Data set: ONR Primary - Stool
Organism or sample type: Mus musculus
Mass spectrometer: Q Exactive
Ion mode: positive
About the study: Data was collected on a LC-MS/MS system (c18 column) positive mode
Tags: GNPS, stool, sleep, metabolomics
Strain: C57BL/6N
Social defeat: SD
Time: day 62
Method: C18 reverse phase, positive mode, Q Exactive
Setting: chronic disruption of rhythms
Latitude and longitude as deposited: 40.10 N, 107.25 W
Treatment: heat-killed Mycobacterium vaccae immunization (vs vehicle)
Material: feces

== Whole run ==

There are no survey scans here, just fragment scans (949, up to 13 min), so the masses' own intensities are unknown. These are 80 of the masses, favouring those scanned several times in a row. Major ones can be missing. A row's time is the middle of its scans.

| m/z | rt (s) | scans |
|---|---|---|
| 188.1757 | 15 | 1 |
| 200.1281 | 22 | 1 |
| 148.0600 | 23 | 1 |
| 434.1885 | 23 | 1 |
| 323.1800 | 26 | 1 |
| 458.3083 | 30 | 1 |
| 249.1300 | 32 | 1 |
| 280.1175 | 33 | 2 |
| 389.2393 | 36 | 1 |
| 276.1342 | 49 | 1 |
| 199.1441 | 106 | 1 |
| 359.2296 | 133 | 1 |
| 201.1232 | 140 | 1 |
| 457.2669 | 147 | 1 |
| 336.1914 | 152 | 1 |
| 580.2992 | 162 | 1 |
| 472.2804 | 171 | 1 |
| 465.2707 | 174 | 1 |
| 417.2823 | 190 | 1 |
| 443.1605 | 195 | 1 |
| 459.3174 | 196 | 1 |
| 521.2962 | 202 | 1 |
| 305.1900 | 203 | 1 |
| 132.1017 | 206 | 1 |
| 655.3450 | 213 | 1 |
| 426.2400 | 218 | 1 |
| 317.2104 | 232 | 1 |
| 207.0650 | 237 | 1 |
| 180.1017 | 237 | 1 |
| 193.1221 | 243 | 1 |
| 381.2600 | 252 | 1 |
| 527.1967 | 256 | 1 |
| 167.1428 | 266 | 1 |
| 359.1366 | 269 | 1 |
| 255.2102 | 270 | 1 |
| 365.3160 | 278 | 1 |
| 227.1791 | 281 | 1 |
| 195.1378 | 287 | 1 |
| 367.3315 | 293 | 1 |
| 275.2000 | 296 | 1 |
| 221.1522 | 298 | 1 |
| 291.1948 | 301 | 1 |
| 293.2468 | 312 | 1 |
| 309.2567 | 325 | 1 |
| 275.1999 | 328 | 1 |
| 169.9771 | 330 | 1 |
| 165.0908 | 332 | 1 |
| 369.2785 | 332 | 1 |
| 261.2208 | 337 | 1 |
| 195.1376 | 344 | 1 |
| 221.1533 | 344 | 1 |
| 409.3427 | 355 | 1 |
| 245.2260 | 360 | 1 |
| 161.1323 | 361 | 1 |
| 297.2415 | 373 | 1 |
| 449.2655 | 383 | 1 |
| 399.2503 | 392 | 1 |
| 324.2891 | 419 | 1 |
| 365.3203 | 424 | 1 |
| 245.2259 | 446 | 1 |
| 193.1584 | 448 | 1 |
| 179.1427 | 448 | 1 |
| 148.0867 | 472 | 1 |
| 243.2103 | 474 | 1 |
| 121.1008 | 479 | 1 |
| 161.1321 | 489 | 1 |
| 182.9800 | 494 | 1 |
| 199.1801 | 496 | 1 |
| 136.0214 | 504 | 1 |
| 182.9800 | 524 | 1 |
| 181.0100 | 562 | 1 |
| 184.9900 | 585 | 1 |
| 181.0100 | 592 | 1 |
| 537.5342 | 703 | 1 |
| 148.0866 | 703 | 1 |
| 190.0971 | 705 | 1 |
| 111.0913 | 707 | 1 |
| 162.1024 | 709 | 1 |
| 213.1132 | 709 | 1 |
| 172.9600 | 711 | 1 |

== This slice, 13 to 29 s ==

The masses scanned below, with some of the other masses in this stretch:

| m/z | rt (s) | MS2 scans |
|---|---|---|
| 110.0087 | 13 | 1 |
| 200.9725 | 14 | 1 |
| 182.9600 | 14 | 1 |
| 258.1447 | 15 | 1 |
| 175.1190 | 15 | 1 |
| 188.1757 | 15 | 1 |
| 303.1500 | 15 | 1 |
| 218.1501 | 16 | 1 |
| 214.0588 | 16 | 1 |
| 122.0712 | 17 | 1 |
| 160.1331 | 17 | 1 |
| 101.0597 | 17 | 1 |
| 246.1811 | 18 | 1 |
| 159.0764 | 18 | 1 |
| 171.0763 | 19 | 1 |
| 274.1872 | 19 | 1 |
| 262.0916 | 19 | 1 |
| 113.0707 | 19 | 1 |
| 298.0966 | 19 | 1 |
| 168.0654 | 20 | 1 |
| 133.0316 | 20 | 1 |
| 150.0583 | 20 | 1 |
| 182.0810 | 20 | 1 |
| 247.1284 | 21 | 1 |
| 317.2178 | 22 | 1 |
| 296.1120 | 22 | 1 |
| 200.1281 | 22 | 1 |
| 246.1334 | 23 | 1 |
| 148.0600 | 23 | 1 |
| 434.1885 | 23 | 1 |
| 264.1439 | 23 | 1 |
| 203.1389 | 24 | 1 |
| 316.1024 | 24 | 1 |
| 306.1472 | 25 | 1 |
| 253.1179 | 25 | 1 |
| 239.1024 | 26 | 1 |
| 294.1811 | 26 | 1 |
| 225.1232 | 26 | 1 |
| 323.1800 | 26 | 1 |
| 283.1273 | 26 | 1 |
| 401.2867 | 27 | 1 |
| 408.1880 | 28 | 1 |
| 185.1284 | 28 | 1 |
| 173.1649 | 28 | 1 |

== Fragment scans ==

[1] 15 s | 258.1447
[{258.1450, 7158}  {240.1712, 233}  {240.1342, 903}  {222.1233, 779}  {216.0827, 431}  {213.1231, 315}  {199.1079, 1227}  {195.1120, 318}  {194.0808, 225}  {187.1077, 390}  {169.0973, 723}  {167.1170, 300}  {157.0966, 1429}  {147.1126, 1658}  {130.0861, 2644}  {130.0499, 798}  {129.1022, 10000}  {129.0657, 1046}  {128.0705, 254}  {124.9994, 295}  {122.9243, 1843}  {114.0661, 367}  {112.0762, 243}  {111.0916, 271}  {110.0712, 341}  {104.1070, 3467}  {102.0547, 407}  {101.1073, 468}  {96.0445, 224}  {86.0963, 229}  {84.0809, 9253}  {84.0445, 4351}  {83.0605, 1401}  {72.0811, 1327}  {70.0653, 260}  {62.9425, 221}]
The ion is C11H20N3O4+. Class: Carboxylic acids and derivatives.
Peak formulas, by exact mass:
  72.0811 C4H10N+
  83.0605 C4H7N2+
  84.0445 C4H6NO+
  84.0809 C5H10N+
  101.1073 C5H13N2+
  102.0547 C4H8NO2+
  104.1070 C5H14NO+
  129.0657 C5H9N2O2+
  129.1022 C6H13N2O+
  130.0499 C5H8NO3+
  130.0861 C6H12NO2+
  147.1126 C6H15N2O2+
  157.0966 C7H13N2O2+
  169.0973 C8H13N2O2+ loss of C3H7NO2
  199.1079 C9H15N2O3+ loss of C2H5NO
  222.1233 C11H16N3O2+ loss of 2 H2O
  240.1342 C11H18N3O3+ loss of H2O
  258.1450 C11H20N3O4+ (precursor)

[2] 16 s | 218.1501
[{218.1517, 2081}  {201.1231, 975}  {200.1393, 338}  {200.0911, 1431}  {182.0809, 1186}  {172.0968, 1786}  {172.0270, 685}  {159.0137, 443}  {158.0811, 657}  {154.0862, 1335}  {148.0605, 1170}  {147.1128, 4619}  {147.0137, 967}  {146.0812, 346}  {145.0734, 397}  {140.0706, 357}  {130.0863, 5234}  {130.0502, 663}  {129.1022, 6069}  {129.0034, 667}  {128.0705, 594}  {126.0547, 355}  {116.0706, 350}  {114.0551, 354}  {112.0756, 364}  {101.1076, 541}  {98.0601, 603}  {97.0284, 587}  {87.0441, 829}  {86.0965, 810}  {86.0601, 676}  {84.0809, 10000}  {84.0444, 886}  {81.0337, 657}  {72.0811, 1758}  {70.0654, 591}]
The ion is C9H20N3O3+.
Peak formulas, by exact mass:
  70.0654 C4H8N+
  72.0811 C4H10N+
  81.0337 C5H5O+
  84.0444 C4H6NO+
  84.0809 C5H10N+
  86.0601 C4H8NO+
  86.0965 C5H12N+
  87.0441 C4H7O2+
  97.0284 C5H5O2+
  98.0601 C5H8NO+
  101.1076 C5H13N2+
  128.0705 C6H10NO2+ loss of C3H10N2O
  129.1022 C6H13N2O+ loss of C3H7NO2
  130.0502 C5H8NO3+ loss of C4H12N2
  130.0863 C6H12NO2+ loss of C3H8N2O
  147.1128 C6H15N2O2+ loss of C3H5NO
  154.0862 C8H12NO2+
  158.0811 C7H12NO3+ loss of C2H8N2
  172.0968 C8H14NO3+ loss of CH6N2
  201.1231 C9H17N2O3+ loss of NH3
  218.1517 C9H20N3O3+ (precursor)

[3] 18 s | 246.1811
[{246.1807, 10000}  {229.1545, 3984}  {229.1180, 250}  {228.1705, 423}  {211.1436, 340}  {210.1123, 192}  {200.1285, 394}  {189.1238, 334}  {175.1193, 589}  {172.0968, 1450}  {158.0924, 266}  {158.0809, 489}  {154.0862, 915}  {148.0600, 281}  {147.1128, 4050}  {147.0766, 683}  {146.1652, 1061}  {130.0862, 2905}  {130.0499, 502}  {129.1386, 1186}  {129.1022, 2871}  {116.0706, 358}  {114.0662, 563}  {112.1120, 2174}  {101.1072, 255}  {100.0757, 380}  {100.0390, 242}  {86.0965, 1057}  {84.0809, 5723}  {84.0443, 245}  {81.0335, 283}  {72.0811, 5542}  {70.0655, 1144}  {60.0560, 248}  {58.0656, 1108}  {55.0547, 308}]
Likely formula C11H23N3O3 ([M+H]+, ion C11H24N3O3+). Class: Carboxylic acids and derivatives.
Peak formulas, by exact mass:
  55.0547 C4H7+
  58.0656 C3H8N+
  70.0655 C4H8N+
  72.0811 C4H10N+
  81.0335 C5H5O+
  84.0443 C4H6NO+
  84.0809 C5H10N+
  86.0965 C5H12N+
  100.0390 C4H6NO2+
  100.0757 C5H10NO+
  101.1072 C5H13N2+
  112.1120 C7H14N+
  114.0662 C4H8N3O+
  116.0706 C5H10NO2+
  129.1022 C6H13N2O+
  129.1386 C7H17N2+
  130.0499 C5H8NO3+
  130.0862 C6H12NO2+
  146.1652 C7H20N3+
  147.0766 C5H11N2O3+ loss of C6H13N
  147.1128 C6H15N2O2+ loss of C5H9NO
  154.0862 C8H12NO2+
  158.0809 C7H12NO3+ loss of C4H12N2
  158.0924 C6H12N3O2+ loss of C5H12O
  172.0968 C8H14NO3+ loss of C3H10N2
  189.1238 C8H17N2O3+ loss of C3H7N
  200.1285 C10H18NO3+ loss of CH6N2
  211.1436 C11H19N2O2+ loss of H2O + NH3
  228.1705 C11H22N3O2+ loss of H2O
  229.1545 C11H21N2O3+ loss of NH3
  246.1807 C11H24N3O3+ (precursor)
Structure candidates for C11H23N3O3 [M+H]+, most likely first:
  N8-succinylspermidine, NCCCNCCCCNC(=O)CCC(=O)O 0.45
  not listed 0.55

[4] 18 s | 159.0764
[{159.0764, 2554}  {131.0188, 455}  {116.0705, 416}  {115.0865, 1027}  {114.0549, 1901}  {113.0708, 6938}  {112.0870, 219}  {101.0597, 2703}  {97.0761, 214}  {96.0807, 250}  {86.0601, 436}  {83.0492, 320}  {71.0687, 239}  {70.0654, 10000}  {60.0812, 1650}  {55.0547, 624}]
The ion is C6H11N2O3+. Class: Carboxylic acids and derivatives.
Peak formulas, by exact mass:
  55.0547 C4H7+
  60.0812 C3H10N+ loss of C3HNO3
  70.0654 C4H8N+ loss of C2H3NO3
  86.0601 C4H8NO+ loss of C2H3NO2
  101.0597 C5H9O2+ loss of CH2N2O
  113.0708 C5H9N2O+ loss of CH2O2
  114.0549 C5H8NO2+ loss of CH3NO
  115.0865 C5H11N2O+ loss of CO2
  116.0705 C5H10NO2+ loss of HNCO
  159.0764 C6H11N2O3+ (precursor)

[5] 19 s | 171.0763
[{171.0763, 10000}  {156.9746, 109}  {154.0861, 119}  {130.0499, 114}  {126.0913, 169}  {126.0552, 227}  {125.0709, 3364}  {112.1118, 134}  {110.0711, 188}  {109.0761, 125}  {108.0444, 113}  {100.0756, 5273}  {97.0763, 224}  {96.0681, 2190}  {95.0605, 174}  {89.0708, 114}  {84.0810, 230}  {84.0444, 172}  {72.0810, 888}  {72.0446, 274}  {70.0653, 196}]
Likely formula C7H10N2O3 ([M+H]+, ion C7H11N2O3+).
Peak formulas, by exact mass:
  72.0446 C3H6NO+ loss of C4H5NO2
  72.0810 C4H10N+ loss of C3HNO3
  84.0810 C5H10N+ loss of C2HNO3
  97.0763 C5H9N2+ loss of C2H2O3
  100.0756 C5H10NO+ loss of C2HNO2
  125.0709 C6H9N2O+ loss of CH2O2
  126.0552 C6H8NO2+ loss of CH3NO
  171.0763 C7H11N2O3+ (precursor)
Structure candidates for C7H10N2O3 [M+H]+, most likely first:
  1-methyl-5-imidazolelactic acid, Cn1cncc1CC(O)C(=O)O 0.41
  not listed 0.59

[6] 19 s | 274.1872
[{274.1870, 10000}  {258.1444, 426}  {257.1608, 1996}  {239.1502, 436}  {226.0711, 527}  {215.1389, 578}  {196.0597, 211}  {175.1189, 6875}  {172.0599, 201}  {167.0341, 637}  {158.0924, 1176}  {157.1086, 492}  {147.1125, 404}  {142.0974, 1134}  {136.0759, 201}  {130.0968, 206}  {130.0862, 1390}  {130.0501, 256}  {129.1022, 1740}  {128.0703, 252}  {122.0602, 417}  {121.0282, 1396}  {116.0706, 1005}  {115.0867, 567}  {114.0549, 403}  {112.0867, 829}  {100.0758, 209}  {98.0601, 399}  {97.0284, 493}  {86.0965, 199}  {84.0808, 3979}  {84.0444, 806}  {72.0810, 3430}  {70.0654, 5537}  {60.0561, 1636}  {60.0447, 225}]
Likely formula C11H23N5O3 ([M+H]+, ion C11H24N5O3+).
Peak formulas, by exact mass:
  70.0654 C4H8N+
  72.0810 C4H10N+
  84.0444 C4H6NO+
  84.0808 C5H10N+
  97.0284 C5H5O2+
  98.0601 C5H8NO+
  112.0867 C5H10N3+
  114.0549 C5H8NO2+
  115.0867 C5H11N2O+
  116.0706 C5H10NO2+
  121.0282 C7H5O2+
  122.0602 C7H8NO+
  129.1022 C6H13N2O+
  130.0862 C6H12NO2+
  142.0974 C6H12N3O+
  147.1125 C6H15N2O2+
  157.1086 C6H13N4O+
  158.0924 C6H12N3O2+
  175.1189 C6H15N4O2+ loss of C5H9NO
  215.1389 C10H19N2O3+ loss of CH5N3
  239.1502 C11H19N4O2+ loss of H2O + NH3
  257.1608 C11H21N4O3+ loss of NH3
  274.1870 C11H24N5O3+ (precursor)
Structure candidates for C11H23N5O3 [M+H]+, most likely first:
  Arg-Val, CC(C)C(NC(=O)C(N)CCCNC(=N)N)C(=O)O 0.06
  Valylarginine, CC(C)C(N)C(=O)NC(CCCNC(=N)N)C(=O)O 0.04
  not listed 0.90

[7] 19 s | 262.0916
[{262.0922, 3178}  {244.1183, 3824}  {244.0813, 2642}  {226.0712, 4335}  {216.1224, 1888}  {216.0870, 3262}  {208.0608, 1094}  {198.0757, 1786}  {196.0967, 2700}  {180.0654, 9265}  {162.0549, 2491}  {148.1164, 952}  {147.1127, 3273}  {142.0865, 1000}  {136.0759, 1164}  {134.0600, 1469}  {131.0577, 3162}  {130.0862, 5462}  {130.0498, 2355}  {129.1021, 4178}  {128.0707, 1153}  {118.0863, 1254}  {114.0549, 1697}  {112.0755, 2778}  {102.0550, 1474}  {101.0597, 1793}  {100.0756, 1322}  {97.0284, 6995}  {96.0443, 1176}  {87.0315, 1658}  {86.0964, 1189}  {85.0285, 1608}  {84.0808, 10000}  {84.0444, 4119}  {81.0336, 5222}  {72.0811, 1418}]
The ion is C10H16NO7+.
Peak formulas, by exact mass:
  72.0811 C4H10N+
  81.0336 C5H5O+
  84.0444 C4H6NO+
  84.0808 C5H10N+
  85.0285 C4H5O2+
  86.0964 C5H12N+
  96.0443 C5H6NO+
  97.0284 C5H5O2+
  100.0756 C5H10NO+
  101.0597 C5H9O2+
  102.0550 C4H8NO2+
  112.0755 C6H10NO+
  114.0549 C5H8NO2+
  118.0863 C5H12NO2+
  128.0707 C6H10NO2+
  130.0498 C5H8NO3+
  130.0862 C6H12NO2+
  134.0600 C8H8NO+
  136.0759 C8H10NO+
  142.0865 C7H12NO2+
  162.0549 C9H8NO2+
  180.0654 C9H10NO3+
  198.0757 C9H12NO4+ loss of CH2O2 + H2O
  208.0608 C10H10NO4+ loss of 3 H2O
  216.0870 C9H14NO5+ loss of CH2O2
  226.0712 C10H12NO5+ loss of 2 H2O
  244.0813 C10H14NO6+ loss of H2O
  262.0922 C10H16NO7+ (precursor)

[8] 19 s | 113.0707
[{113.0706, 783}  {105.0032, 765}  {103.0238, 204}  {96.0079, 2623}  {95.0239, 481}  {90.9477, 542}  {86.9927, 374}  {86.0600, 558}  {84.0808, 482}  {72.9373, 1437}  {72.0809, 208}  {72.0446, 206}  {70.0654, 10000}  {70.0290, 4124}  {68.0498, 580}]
The ion is C5H9N2O+.
Peak formulas, by exact mass:
  68.0498 C4H6N+ loss of CH3NO
  70.0290 C3H4NO+ loss of C2H5N
  70.0654 C4H8N+ loss of HNCO
  86.0600 C4H8NO+ loss of HCN
  113.0706 C5H9N2O+ (precursor)

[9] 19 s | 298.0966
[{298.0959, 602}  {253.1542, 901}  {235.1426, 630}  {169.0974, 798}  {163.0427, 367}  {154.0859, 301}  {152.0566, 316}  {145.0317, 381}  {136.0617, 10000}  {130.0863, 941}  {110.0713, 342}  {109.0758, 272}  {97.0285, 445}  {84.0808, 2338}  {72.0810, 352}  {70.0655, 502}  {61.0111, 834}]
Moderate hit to 5'-methylthioadenosine, CSCC1OC(n2cnc3c(N)ncnc32)C(O)C1O; C11H15N5O3S as [M+H]+. The formula is firmer than the structure.
Peak formulas, by exact mass:
  61.0111 C2H5S+
  97.0285 C5H5O2+
  136.0617 C5H6N5+
  145.0317 C6H9O2S+
  163.0427 C6H11O3S+
  298.0959 C11H16N5O3S+ (precursor)

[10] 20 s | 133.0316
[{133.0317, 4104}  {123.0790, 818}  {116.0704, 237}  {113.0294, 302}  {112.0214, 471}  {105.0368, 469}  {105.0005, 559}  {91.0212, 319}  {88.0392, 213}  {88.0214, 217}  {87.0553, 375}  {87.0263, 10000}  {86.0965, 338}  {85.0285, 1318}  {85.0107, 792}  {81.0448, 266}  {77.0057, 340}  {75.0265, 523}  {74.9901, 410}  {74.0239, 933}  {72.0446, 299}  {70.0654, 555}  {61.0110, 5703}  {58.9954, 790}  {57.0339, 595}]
Likely formula C5H8O2S ([M+H]+, ion C5H9O2S+).
Peak formulas, by exact mass:
  57.0339 C3H5O+ loss of C2H4OS
  58.9954 C2H3S+ loss of C3H6O2
  61.0110 C2H5S+ loss of C3H4O2
  74.9901 C2H3OS+ loss of C3H6O
  75.0265 C3H7S+ loss of C2H2O2
  85.0107 C4H5S+ loss of CH4O2
  85.0285 C4H5O2+ loss of CH4S
  87.0263 C4H7S+ loss of CH2O2
  105.0005 C3H5O2S+ loss of C2H4
  105.0368 C4H9OS+ loss of CO
  133.0317 C5H9O2S+ (precursor)
Structure candidates for C5H8O2S [M+H]+, most likely first:
  3-methylsulfanyloxolan-2-one, CSC1CCOC1=O 0.42
  not listed 0.58

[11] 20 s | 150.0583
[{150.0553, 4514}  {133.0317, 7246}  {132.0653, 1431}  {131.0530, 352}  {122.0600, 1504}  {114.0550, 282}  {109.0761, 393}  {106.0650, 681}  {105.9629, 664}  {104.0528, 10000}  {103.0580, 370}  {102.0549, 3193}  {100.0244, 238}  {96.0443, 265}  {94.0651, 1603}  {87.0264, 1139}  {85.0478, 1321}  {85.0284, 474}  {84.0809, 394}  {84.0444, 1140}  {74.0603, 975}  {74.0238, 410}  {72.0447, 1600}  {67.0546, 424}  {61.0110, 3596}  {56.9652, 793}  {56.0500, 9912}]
Neutral formula C5H11NO2S ([M+H]+); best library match Methionine, SMILES CSCCC(N)C(=O)O.
Peak formulas, by exact mass:
  56.0500 C3H6N+ loss of C2H6O2S
  61.0110 C2H5S+ loss of C3H7NO2
  74.0238 C2H4NO2+ loss of C3H8S
  74.0603 C3H8NO+ loss of C2H4OS
  84.0444 C4H6NO+
  85.0284 C4H5O2+
  87.0264 C4H7S+ loss of CH5NO2
  102.0549 C4H8NO2+ loss of CH4S
  104.0528 C4H10NS+ loss of CH2O2
  133.0317 C5H9O2S+ loss of NH3

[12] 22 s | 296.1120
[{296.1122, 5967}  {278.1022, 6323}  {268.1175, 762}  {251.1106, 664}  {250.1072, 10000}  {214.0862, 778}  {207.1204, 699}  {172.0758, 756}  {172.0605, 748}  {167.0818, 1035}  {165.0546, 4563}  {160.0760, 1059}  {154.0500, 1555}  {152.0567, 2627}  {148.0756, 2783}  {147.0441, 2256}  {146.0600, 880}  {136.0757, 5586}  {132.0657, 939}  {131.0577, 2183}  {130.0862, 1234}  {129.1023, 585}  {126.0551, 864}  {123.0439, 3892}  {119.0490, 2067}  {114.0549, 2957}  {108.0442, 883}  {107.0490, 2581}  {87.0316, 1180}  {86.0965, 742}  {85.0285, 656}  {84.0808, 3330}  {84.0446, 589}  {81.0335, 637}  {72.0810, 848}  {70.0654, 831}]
The ion is C14H18NO6+. Class: Carboxylic acids and derivatives.
Peak formulas, by exact mass:
  70.0654 C4H8N+
  72.0810 C4H10N+
  81.0335 C5H5O+
  84.0446 C4H6NO+
  84.0808 C5H10N+
  85.0285 C4H5O2+
  86.0965 C5H12N+
  107.0490 C7H7O+
  108.0442 C6H6NO+
  114.0549 C5H8NO2+
  119.0490 C8H7O+
  123.0439 C7H7O2+
  126.0551 C6H8NO2+
  130.0862 C6H12NO2+
  132.0657 C5H10NO3+
  136.0757 C8H10NO+
  146.0600 C9H8NO+
  147.0441 C9H7O2+
  148.0756 C9H10NO+
  154.0500 C7H8NO3+
  160.0760 C10H10NO+
  165.0546 C9H9O3+
  172.0605 C7H10NO4+
  172.0758 C11H10NO+
  214.0862 C13H12NO2+
  250.1072 C13H16NO4+ loss of CH2O2
  268.1175 C13H18NO5+ loss of CO
  278.1022 C14H16NO5+ loss of H2O
  296.1122 C14H18NO6+ (precursor)

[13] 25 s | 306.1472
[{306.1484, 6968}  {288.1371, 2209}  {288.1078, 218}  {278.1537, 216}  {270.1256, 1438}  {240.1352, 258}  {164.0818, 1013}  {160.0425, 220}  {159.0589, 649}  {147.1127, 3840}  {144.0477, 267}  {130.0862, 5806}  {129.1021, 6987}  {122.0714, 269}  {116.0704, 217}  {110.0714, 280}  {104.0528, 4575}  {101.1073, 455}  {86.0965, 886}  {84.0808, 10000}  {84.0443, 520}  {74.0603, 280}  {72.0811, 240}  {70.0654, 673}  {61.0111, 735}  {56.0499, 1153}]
Likely formula C12H23N3O4S ([M+H]+, ion C12H24N3O4S+).
Peak formulas, by exact mass:
  56.0499 C3H6N+
  61.0111 C2H5S+
  70.0654 C4H8N+
  84.0443 C4H6NO+
  84.0808 C5H10N+
  86.0965 C5H12N+
  101.1073 C5H13N2+
  104.0528 C4H10NS+
  129.1021 C6H13N2O+
  130.0862 C6H12NO2+
  147.1127 C6H15N2O2+
  159.0589 C6H11N2OS+
  164.0818 C8H10N3O+
  288.1371 C12H22N3O3S+ loss of H2O
  306.1484 C12H24N3O4S+ (precursor)
Structure candidates for C12H23N3O4S [M+H]+, most likely first:
  CSCCC(NC=O)C(=O)NC(CCCCN)C(=O)O (in silico) 0.20
  not listed 0.80

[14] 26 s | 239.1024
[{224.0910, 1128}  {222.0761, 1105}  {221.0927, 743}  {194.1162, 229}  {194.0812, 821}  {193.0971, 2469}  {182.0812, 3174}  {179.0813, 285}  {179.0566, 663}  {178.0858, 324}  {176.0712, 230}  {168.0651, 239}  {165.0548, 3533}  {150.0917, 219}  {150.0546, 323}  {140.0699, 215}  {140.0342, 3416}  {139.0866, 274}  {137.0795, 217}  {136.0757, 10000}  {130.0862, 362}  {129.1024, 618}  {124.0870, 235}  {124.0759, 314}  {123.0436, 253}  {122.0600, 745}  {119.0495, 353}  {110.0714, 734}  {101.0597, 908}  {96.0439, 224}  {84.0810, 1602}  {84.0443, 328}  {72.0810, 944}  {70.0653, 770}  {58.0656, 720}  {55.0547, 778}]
Level 3: C11H14N2O4 | [M+H]+ | Gly-Tyr or isomer | NCC(=O)NC(Cc1ccc(O)cc1)C(=O)O.
Peak formulas, by exact mass:
  70.0653 C4H8N+
  72.0810 C4H10N+
  84.0810 C5H10N+
  119.0495 C8H7O+
  123.0436 C7H7O2+
  130.0862 C6H12NO2+
  136.0757 C8H10NO+
  140.0342 C6H6NO3+ loss of C5H9NO
  140.0699 C7H10NO2+ loss of C4H5NO2
  165.0548 C9H9O3+ loss of C2H6N2O
  182.0812 C9H12NO3+ loss of C2H3NO
  193.0971 C10H13N2O2+ loss of CH2O2
  194.0812 C10H12NO3+ loss of CH3NO
  221.0927 C11H13N2O3+ loss of H2O
  222.0761 C11H12NO4+ loss of NH3

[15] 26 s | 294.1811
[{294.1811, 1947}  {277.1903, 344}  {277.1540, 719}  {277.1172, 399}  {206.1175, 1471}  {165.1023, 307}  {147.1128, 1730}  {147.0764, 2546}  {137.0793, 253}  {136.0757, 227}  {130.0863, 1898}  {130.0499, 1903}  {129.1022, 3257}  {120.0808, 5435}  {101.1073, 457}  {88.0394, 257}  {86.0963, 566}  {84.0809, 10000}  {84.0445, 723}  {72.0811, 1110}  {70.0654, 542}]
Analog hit: a known compound | NCCCCC(NC(=O)Cc1ccccc1)C(=O)O | [M+H]+ | delta +29.0265 | +CH3N. (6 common, 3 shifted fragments) Likely C15H23N3O3, observed as [M+H]+. The formula is firmer than the structure.
Peak formulas, by exact mass:
  84.0809 C5H10N+
  101.1073 C5H13N2+
  120.0808 C8H10N+
  129.1022 C6H13N2O+
  130.0863 C6H12NO2+
  136.0757 C8H10NO+
  147.1128 C6H15N2O2+
  165.1023 C9H13N2O+
  277.1540 C15H21N2O3+ loss of NH3
  294.1811 C15H24N3O3+ (precursor)

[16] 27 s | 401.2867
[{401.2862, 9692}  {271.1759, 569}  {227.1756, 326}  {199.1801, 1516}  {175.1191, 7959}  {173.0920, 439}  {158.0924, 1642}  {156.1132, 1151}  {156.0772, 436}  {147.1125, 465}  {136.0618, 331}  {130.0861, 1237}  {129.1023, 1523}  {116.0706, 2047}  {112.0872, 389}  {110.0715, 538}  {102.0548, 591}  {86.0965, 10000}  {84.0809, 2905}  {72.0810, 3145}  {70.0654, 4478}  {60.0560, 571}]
Level 2: leucylisoleucylarginine | C18H36N6O4 | [M+H]+ | CCC(C)C(NC(=O)C(N)CC(C)C)C(=O)NC(CCCN=C(N)N)C(=O)O Alternative with the same formula: leucylleucylarginine (CC(C)CC(N)C(=O)NC(CC(C)C)C(=O)NC(CCCN=C(N)N)C(=O)O). Class: Polypeptides.
Peak formulas, by exact mass:
  70.0654 C4H8N+
  72.0810 C4H10N+
  84.0809 C5H10N+
  86.0965 C5H12N+
  102.0548 C4H8NO2+
  110.0715 C5H8N3+
  112.0872 C5H10N3+
  116.0706 C5H10NO2+
  129.1023 C6H13N2O+
  130.0861 C6H12NO2+
  136.0618 C5H6N5+
  147.1125 C6H15N2O2+
  156.0772 C6H10N3O2+
  156.1132 C7H14N3O+
  158.0924 C6H12N3O2+
  173.0920 C7H13N2O3+
  175.1191 C6H15N4O2+
  199.1801 C11H23N2O+
  227.1756 C12H23N2O2+
  271.1759 C12H23N4O3+
  401.2862 C18H37N6O4+ (precursor)

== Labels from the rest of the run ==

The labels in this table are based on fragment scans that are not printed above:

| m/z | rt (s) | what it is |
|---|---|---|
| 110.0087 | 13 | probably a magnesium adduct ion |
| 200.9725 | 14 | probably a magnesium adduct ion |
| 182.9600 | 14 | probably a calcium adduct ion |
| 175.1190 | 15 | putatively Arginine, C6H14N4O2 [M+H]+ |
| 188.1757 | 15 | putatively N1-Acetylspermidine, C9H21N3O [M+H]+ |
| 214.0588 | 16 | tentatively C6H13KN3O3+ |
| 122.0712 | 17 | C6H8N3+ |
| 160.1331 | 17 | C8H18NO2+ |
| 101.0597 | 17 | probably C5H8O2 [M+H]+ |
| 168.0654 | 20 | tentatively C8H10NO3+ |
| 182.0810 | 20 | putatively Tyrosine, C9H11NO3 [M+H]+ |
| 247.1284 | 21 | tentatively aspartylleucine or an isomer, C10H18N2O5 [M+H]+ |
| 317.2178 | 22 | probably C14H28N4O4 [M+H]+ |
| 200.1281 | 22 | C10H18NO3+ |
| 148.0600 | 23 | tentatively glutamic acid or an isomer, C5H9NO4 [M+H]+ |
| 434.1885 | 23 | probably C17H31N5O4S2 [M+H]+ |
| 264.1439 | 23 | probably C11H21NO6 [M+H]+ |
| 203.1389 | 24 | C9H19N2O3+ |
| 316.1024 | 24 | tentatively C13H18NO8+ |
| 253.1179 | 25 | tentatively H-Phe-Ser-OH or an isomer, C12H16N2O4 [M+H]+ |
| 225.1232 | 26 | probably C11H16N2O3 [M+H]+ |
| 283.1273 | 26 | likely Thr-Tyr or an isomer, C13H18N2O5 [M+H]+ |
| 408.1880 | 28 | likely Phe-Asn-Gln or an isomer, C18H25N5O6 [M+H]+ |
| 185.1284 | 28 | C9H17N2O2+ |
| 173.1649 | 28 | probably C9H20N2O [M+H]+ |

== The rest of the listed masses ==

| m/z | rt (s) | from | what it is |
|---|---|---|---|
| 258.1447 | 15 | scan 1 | C11H20N3O4+ |
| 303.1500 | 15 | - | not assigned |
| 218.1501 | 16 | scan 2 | C9H20N3O3+ |
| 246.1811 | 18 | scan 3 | probably C11H23N3O3 [M+H]+ |
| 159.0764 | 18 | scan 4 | C6H11N2O3+ |
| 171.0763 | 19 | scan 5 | probably C7H10N2O3 [M+H]+ |
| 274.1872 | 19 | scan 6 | probably C11H23N5O3 [M+H]+ |
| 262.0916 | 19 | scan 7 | C10H16NO7+ |
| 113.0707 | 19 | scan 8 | C5H9N2O+ |
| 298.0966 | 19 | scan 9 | tentatively 5'-methylthioadenosine or an isomer, C11H15N5O3S [M+H]+ |
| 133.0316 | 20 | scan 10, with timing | probably [M+H-NH3]+ of the molecule that gives 150.0583 (putatively Methionine) |
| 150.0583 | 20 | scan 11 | putatively Methionine, C5H11NO2S [M+H]+ |
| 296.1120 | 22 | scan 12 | C14H18NO6+ |
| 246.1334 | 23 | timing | probably [M+H-H2O]+ of the molecule that gives 264.1439 (C11H21NO6) |
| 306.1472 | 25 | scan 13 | probably C12H23N3O4S [M+H]+ |
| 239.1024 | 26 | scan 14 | tentatively Gly-Tyr or an isomer, C11H14N2O4 [M+H]+ |
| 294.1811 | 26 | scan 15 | probably C15H23N3O3 [M+H]+ |
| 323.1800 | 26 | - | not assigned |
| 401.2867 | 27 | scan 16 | putatively leucylisoleucylarginine or an isomer, C18H36N6O4 [M+H]+ |

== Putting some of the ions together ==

- At 20 s, 2 masses probably come from one molecule, putatively Methionine (C5H11NO2S): 150.0583 [M+H]+ and 133.0316 [M+H-NH3]+.
- At 23 s, 2 masses probably come from one molecule, C11H21NO6: 264.1439 [M+H]+ and 246.1334 [M+H-H2O]+.